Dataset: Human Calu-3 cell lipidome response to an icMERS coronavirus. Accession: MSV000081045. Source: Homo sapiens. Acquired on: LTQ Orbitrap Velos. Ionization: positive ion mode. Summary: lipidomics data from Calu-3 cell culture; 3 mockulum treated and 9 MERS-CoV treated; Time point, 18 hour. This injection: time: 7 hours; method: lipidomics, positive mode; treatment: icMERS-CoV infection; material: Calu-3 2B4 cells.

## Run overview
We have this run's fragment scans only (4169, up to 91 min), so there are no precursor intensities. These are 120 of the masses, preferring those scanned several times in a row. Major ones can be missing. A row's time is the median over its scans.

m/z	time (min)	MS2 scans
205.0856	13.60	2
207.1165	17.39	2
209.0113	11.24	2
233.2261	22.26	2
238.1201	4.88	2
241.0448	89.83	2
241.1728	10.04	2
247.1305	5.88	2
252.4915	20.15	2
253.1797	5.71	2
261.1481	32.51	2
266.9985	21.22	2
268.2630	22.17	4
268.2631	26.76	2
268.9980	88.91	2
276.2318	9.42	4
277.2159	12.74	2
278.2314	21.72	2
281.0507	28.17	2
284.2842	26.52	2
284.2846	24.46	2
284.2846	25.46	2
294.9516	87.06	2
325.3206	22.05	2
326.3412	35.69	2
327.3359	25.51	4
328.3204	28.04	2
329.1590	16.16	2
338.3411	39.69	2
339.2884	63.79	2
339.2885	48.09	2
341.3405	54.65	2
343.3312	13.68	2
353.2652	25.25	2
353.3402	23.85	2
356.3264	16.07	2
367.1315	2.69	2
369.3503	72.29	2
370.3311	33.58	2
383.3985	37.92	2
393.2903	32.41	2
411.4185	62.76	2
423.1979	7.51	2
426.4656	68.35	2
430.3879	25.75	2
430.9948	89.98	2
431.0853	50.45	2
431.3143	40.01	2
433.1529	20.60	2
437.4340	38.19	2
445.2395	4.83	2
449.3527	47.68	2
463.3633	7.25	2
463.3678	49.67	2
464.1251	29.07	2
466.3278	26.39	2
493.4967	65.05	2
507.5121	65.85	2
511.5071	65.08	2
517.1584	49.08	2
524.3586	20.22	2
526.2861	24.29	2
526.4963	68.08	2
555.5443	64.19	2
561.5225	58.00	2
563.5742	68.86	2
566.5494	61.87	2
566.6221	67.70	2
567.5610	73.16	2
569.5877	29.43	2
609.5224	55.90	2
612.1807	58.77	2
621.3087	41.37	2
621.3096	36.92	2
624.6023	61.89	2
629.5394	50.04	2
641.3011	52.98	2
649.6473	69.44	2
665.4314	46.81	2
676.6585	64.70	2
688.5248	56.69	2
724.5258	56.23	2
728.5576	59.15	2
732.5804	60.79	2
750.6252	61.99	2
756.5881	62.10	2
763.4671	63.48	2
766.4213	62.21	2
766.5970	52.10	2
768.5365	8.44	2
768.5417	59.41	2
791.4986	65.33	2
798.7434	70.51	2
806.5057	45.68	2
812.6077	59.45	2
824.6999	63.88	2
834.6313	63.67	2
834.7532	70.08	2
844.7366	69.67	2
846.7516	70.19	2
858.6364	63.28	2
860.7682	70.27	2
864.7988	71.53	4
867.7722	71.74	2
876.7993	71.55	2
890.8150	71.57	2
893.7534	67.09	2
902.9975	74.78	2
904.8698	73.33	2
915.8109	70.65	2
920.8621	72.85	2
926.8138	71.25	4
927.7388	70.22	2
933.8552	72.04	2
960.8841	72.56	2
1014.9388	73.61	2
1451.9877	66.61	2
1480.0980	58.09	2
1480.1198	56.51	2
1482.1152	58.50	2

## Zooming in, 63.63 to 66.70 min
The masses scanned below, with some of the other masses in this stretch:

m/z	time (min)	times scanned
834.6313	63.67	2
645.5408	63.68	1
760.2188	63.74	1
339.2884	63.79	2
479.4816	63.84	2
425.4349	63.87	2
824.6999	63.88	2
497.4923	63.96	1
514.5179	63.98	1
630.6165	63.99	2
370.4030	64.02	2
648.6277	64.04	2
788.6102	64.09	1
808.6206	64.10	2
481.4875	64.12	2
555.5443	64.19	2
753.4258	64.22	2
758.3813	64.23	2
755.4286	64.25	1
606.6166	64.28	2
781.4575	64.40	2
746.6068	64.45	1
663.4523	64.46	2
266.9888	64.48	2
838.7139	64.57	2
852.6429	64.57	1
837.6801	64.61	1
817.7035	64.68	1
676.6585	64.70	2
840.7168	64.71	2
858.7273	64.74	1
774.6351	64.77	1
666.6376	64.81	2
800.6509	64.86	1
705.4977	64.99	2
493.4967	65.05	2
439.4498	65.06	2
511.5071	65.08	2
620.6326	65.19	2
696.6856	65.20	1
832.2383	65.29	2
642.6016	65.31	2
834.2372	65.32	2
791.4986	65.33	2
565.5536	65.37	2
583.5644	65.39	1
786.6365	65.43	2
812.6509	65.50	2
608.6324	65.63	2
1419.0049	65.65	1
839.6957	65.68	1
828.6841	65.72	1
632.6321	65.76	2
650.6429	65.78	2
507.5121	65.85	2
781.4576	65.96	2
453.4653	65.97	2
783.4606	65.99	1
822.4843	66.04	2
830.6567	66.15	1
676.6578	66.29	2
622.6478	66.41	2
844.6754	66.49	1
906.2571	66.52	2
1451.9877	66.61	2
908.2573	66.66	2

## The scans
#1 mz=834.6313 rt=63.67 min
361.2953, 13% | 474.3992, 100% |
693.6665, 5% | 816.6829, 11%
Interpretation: Ion formula C49H89NO7P+; adduct and structure open. Estimated probability 0.91. Likely class: Glycerophospholipids. This scan alone may not settle the call.

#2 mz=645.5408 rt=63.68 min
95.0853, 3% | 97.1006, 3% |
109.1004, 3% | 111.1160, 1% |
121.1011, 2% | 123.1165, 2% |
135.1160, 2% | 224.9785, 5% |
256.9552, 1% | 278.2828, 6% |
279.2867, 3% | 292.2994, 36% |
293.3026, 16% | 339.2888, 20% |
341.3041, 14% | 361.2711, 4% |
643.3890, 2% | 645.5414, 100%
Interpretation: Ion formula C39H74NaO5+; adduct and structure open.

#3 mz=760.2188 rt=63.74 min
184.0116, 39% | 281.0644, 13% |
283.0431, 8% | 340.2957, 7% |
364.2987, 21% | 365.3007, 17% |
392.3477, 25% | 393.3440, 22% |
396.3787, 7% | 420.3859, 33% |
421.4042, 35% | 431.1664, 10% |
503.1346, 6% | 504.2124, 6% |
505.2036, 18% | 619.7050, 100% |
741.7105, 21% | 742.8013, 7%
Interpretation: Likely siloxane background ion. This scan alone may not settle the call. Estimated probability 0.93.

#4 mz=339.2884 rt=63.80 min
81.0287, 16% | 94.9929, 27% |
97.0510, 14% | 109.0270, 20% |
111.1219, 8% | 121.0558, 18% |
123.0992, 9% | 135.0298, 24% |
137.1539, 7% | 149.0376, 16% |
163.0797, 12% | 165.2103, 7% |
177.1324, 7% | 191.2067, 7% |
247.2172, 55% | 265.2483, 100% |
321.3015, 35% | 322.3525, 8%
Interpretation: Ion formula C21H39O3+; adduct and structure open. This scan alone may not settle the call.

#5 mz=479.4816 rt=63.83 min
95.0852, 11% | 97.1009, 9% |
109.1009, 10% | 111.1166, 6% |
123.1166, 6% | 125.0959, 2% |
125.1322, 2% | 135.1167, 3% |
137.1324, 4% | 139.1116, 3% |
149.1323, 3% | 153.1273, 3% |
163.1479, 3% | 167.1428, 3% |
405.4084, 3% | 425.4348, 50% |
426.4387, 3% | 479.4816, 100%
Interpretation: Tentative composition C32H63O2+. Estimated probability 0.58.

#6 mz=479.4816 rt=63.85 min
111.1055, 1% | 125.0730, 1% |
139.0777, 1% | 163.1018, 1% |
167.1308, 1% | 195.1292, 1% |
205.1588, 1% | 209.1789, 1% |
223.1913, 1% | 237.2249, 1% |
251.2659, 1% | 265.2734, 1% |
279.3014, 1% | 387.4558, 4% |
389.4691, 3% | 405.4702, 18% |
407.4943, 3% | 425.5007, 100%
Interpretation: Tentative composition C32H63O2+. This scan alone may not settle the call.

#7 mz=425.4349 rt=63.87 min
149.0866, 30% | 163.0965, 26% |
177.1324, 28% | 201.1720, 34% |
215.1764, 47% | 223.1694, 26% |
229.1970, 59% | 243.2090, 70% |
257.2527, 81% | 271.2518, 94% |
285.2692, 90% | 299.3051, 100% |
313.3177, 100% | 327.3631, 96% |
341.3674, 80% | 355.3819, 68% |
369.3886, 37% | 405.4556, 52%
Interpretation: Tentative composition C28H57O2+. Some main peaks are unassigned, so the spectrum may be mixed.

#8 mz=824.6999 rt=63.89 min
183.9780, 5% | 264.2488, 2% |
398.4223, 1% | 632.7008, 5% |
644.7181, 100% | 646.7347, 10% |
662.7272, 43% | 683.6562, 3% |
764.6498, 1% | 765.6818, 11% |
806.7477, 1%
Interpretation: Probably HexCer 43:2;O2, C49H93NO8, as [M+H]+. This scan alone may not settle the call. Estimated probability 0.80.

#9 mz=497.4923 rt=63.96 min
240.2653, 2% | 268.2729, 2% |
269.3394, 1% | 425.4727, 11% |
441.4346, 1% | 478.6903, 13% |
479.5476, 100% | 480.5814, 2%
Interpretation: Tentative composition C32H65O3+. This scan alone may not settle the call.

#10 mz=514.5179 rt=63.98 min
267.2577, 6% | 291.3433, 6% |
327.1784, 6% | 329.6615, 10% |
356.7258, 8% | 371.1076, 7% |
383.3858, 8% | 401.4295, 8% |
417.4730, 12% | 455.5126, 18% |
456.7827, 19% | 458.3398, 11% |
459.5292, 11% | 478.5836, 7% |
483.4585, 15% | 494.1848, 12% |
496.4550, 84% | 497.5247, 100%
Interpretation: Tentative composition C32H68NO3+. This scan alone may not settle the call. Some main peaks are unassigned, so the spectrum may be mixed.

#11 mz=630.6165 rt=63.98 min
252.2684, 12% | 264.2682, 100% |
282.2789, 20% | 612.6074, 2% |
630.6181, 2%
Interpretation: Tentatively the lipid Cer 42:2;O2 (C42H81NO3, [M+H-H2O]+). Estimated probability 0.67.

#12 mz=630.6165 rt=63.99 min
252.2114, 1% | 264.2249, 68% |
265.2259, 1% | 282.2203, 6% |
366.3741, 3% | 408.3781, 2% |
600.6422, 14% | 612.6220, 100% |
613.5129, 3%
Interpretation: Ion formula C42H80NO2+; adduct and structure open. This scan alone may not settle the call. Some main peaks are unassigned, so the spectrum may be mixed.

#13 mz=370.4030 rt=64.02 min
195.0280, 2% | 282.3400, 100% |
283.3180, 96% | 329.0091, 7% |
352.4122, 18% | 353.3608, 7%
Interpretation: Ion formula C24H52NO+; adduct and structure open. This scan alone may not settle the call. Some main peaks are unassigned, so the spectrum may be mixed.

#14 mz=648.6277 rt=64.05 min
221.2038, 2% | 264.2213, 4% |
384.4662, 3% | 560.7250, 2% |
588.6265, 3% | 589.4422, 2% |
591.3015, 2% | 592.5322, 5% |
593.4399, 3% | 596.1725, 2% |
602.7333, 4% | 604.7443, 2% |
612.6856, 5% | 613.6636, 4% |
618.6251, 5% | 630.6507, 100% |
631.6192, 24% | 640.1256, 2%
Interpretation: Appears at about the same time as scan 11, and together they fit one molecule, C42H81NO3, as [M+H-H2O]+ there and [M+H]+ here. The ion is then C42H82NO3+.

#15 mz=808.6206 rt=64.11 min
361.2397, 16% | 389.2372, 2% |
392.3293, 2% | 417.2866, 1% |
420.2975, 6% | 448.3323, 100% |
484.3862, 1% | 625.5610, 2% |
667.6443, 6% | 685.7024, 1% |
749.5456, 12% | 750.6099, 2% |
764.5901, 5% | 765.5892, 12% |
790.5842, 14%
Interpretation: Neutral losses: C3H9N to 749.5456. Ion formula C47H87NO7P+; adduct and structure open. This scan alone may not settle the call. Estimated probability 0.97.

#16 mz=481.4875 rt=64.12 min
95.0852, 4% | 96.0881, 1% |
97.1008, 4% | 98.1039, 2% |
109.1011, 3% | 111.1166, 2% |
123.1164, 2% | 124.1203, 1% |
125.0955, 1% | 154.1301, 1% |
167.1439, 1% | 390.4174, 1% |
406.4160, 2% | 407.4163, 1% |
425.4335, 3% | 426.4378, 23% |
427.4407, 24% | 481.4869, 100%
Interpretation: Low-mass fragments fit 123.1164 C9H15+, 111.1166 C8H15+, 109.1011 C8H13+, 97.1008 C7H13+, 95.0852 C7H11+. No formula scored well. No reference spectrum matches.

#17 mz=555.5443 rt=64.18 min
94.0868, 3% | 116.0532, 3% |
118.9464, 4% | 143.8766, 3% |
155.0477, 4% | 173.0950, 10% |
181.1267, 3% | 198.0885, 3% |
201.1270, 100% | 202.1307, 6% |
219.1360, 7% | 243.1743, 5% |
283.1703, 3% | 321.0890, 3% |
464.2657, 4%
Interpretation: Tentative formulas, best first: C34H71N2O3+, score 0.63. If right, neutral C34H70N2O3, [M+H]+. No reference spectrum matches.

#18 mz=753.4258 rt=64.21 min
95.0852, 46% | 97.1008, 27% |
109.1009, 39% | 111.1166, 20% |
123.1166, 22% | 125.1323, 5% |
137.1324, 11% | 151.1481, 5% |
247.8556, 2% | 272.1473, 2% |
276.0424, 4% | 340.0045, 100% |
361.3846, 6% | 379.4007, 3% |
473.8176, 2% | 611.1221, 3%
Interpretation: Low-mass fragments fit 123.1166 C9H15+, 111.1166 C8H15+, 109.1009 C8H13+, 97.1008 C7H13+, 95.0852 C7H11+. No formula scored well. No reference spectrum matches.

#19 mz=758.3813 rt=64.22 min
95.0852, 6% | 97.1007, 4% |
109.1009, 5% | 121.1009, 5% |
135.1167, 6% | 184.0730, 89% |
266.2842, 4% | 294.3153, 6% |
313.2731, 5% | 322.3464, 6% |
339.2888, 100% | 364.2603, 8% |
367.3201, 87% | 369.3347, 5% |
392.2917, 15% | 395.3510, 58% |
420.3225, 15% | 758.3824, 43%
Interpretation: Low-mass fragments fit 135.1167 C10H15+, 121.1009 C9H13+, 109.1009 C8H13+, 95.0852 C7H11+. No formula scored well. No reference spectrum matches.

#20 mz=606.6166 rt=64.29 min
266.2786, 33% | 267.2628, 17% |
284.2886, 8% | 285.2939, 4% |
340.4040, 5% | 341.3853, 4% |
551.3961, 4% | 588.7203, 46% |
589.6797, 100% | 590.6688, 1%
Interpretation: Ion formula C40H80NO2+; adduct and structure open. This scan alone may not settle the call. Some main peaks are unassigned, so the spectrum may be mixed.

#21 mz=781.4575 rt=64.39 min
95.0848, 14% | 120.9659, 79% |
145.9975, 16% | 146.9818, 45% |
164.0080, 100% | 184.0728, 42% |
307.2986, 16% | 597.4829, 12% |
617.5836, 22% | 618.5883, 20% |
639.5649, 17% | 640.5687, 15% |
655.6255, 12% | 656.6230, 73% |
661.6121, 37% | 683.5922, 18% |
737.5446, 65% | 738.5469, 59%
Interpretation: Low-mass fragments fit 95.0848 C7H11+. No formula scored well. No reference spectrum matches.

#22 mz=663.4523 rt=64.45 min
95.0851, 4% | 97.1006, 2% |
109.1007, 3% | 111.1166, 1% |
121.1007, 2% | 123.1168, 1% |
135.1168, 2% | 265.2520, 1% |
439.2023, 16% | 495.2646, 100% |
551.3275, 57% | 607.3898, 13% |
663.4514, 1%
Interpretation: Neutral losses: C4H8 to 607.3898. Likely Tris(2,4-di-tert-butylphenyl)phosphate, CC(C)(C)c1ccc(OP(=O)(Oc2ccc(C(C)(C)C)cc2C(C)(C)C)Oc2ccc(C(C)(C)C)cc2C(C)(C)C)c(C(C)(C)C)c1 or a close isomer (C42H63O4P, [M+H]+). Estimated probability 0.75.
Possible structures for C42H63O4P [M+H]+ (probability): Tris(2,4-di-tert-butylphenyl)phosphate, CC(C)(C)c1ccc(OP(=O)(Oc2ccc(C(C)(C)C)cc2C(C)(C)C)Oc2ccc(C(C)(C)C)cc2C(C)(C)C)c(C(C)(C)C)c1 (40%); tris(3,5-ditert-butylphenyl) phosphate, CC(C)(C)c1cc(OP(=O)(Oc2cc(C(C)(C)C)cc(C(C)(C)C)c2)Oc2cc(C(C)(C)C)cc(C(C)(C)C)c2)cc(C(C)(C)C)c1 (4%); something else (56%)

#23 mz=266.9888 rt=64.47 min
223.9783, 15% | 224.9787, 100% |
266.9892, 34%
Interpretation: Likely inorganic or metal-containing ion. Estimated probability 0.80.

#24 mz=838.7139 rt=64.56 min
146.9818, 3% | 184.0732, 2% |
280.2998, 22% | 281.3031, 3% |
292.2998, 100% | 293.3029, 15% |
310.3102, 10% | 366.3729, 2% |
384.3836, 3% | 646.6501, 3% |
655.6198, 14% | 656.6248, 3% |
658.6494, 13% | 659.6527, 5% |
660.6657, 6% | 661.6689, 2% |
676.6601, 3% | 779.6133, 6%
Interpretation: Neutral losses: C6H12O6 to 658.6494. Tentatively the lipid HexCer 44:2;O2 (C50H95NO8, [M+H]+). Estimated probability 0.57.

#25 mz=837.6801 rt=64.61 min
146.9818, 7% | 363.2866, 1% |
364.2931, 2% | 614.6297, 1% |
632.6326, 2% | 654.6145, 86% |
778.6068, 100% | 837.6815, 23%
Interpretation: Neutral losses: C3H9N to 778.6068. Probably SM 42:1;O2, C47H95N2O6P, as [M+Na]+. Estimated probability 0.79.

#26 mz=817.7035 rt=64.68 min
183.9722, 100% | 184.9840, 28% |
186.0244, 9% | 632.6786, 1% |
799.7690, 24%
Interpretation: Tentative composition C47H96N2O6P+. The selected precursor is its M+2 isotope peak.

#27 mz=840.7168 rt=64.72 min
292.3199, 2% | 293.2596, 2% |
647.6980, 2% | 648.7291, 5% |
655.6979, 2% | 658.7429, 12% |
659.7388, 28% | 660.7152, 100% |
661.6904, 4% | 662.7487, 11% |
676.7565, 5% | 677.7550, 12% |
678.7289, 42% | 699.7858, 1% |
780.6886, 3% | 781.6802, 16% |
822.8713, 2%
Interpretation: Tentatively the lipid HexCer 44:2;O2 (C50H95NO8, [M+H]+). The selected precursor is its M+2 isotope peak. Estimated probability 0.67.

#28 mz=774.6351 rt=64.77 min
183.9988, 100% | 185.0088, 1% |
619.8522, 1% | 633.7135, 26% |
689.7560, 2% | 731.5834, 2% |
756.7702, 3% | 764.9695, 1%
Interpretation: Tentative composition C44H89NO7P+.

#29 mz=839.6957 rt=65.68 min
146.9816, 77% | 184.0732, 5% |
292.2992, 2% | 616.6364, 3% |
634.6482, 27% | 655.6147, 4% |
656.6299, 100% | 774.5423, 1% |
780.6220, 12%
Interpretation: Neutral losses: C3H9N to 780.6220. C47H97N2NaO6P+; most likely C47H97N2O6P as [M+Na]+. No structure assigned. Estimated probability 0.75. Likely class: Sphingolipids.

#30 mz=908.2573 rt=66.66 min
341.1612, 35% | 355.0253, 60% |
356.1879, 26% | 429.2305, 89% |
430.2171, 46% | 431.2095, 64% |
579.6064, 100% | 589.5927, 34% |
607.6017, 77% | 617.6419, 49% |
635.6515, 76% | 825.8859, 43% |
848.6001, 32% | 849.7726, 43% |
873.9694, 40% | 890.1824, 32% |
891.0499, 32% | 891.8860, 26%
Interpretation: Likely siloxane background ion. This scan alone may not settle the call. Estimated probability 0.93.

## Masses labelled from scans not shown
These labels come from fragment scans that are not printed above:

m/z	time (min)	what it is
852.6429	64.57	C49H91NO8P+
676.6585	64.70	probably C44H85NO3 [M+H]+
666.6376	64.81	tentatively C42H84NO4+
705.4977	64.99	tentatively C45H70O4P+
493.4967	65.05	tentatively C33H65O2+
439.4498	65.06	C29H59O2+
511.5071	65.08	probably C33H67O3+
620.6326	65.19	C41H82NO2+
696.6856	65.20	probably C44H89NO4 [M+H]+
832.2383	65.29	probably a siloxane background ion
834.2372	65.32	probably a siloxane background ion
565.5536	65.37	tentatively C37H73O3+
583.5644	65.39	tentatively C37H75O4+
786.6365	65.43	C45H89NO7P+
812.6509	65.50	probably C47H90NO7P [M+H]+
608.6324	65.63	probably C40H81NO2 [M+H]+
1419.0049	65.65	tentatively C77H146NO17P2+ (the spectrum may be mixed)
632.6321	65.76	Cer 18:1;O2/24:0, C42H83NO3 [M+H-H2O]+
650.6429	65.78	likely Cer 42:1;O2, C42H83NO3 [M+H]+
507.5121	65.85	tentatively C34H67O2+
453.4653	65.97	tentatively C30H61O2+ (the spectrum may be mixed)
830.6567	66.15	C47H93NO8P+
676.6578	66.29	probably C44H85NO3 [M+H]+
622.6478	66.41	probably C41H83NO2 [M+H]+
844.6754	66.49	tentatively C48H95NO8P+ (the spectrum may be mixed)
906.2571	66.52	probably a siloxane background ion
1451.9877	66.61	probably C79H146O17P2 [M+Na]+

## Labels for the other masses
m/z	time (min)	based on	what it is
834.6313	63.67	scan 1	probably C49H89NO7P+
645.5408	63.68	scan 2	probably C39H74NaO5+
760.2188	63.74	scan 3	probably a siloxane background ion
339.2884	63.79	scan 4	probably C21H39O3+
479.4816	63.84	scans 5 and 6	tentatively C32H63O2+
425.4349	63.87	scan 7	tentatively C28H57O2+ (the spectrum may be mixed)
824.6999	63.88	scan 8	likely HexCer 43:2;O2, C49H93NO8 [M+H]+
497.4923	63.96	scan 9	tentatively C32H65O3+
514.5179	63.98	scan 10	tentatively C32H68NO3+ (the spectrum may be mixed)
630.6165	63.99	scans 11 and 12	tentatively Cer 42:2;O2, C42H81NO3 [M+H-H2O]+
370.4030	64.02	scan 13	probably C24H52NO+ (the spectrum may be mixed)
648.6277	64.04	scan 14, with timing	probably [M+H]+ of the molecule that gives 630.6165 (tentatively Cer 42:2;O2)
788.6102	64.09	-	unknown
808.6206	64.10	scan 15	probably C47H87NO7P+
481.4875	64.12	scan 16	unknown
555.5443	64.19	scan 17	unknown
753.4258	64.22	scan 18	unknown
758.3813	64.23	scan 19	unknown
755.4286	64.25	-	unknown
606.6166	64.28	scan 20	probably C40H80NO2+ (the spectrum may be mixed)
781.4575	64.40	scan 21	unknown
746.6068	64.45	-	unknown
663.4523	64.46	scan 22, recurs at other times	likely Tris(2,4-di-tert-butylphenyl)phosphate or an isomer, C42H63O4P [M+H]+, usually a lab contaminant (perhaps background, or a peak's tail)
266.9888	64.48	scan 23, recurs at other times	probably an inorganic or metal-containing ion (perhaps background, or a peak's tail)
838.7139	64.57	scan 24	tentatively HexCer 44:2;O2, C50H95NO8 [M+H]+
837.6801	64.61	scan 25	likely SM 42:1;O2, C47H95N2O6P [M+Na]+
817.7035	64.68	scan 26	perhaps an isotope peak of C47H96N2O6P+
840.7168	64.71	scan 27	perhaps an isotope peak of C50H96NO8+
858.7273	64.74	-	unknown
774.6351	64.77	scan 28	tentatively C44H89NO7P+
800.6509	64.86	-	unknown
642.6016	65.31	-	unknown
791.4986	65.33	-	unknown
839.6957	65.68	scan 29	probably C47H97N2O6P [M+Na]+
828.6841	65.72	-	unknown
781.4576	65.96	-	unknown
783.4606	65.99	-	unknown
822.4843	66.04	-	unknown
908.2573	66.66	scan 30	probably a siloxane background ion

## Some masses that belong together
- At 63.99 min, 2 masses probably come from one molecule, tentatively Cer 42:2;O2 (C42H81NO3): 630.6165 [M+H-H2O]+ and 648.6277 [M+H]+.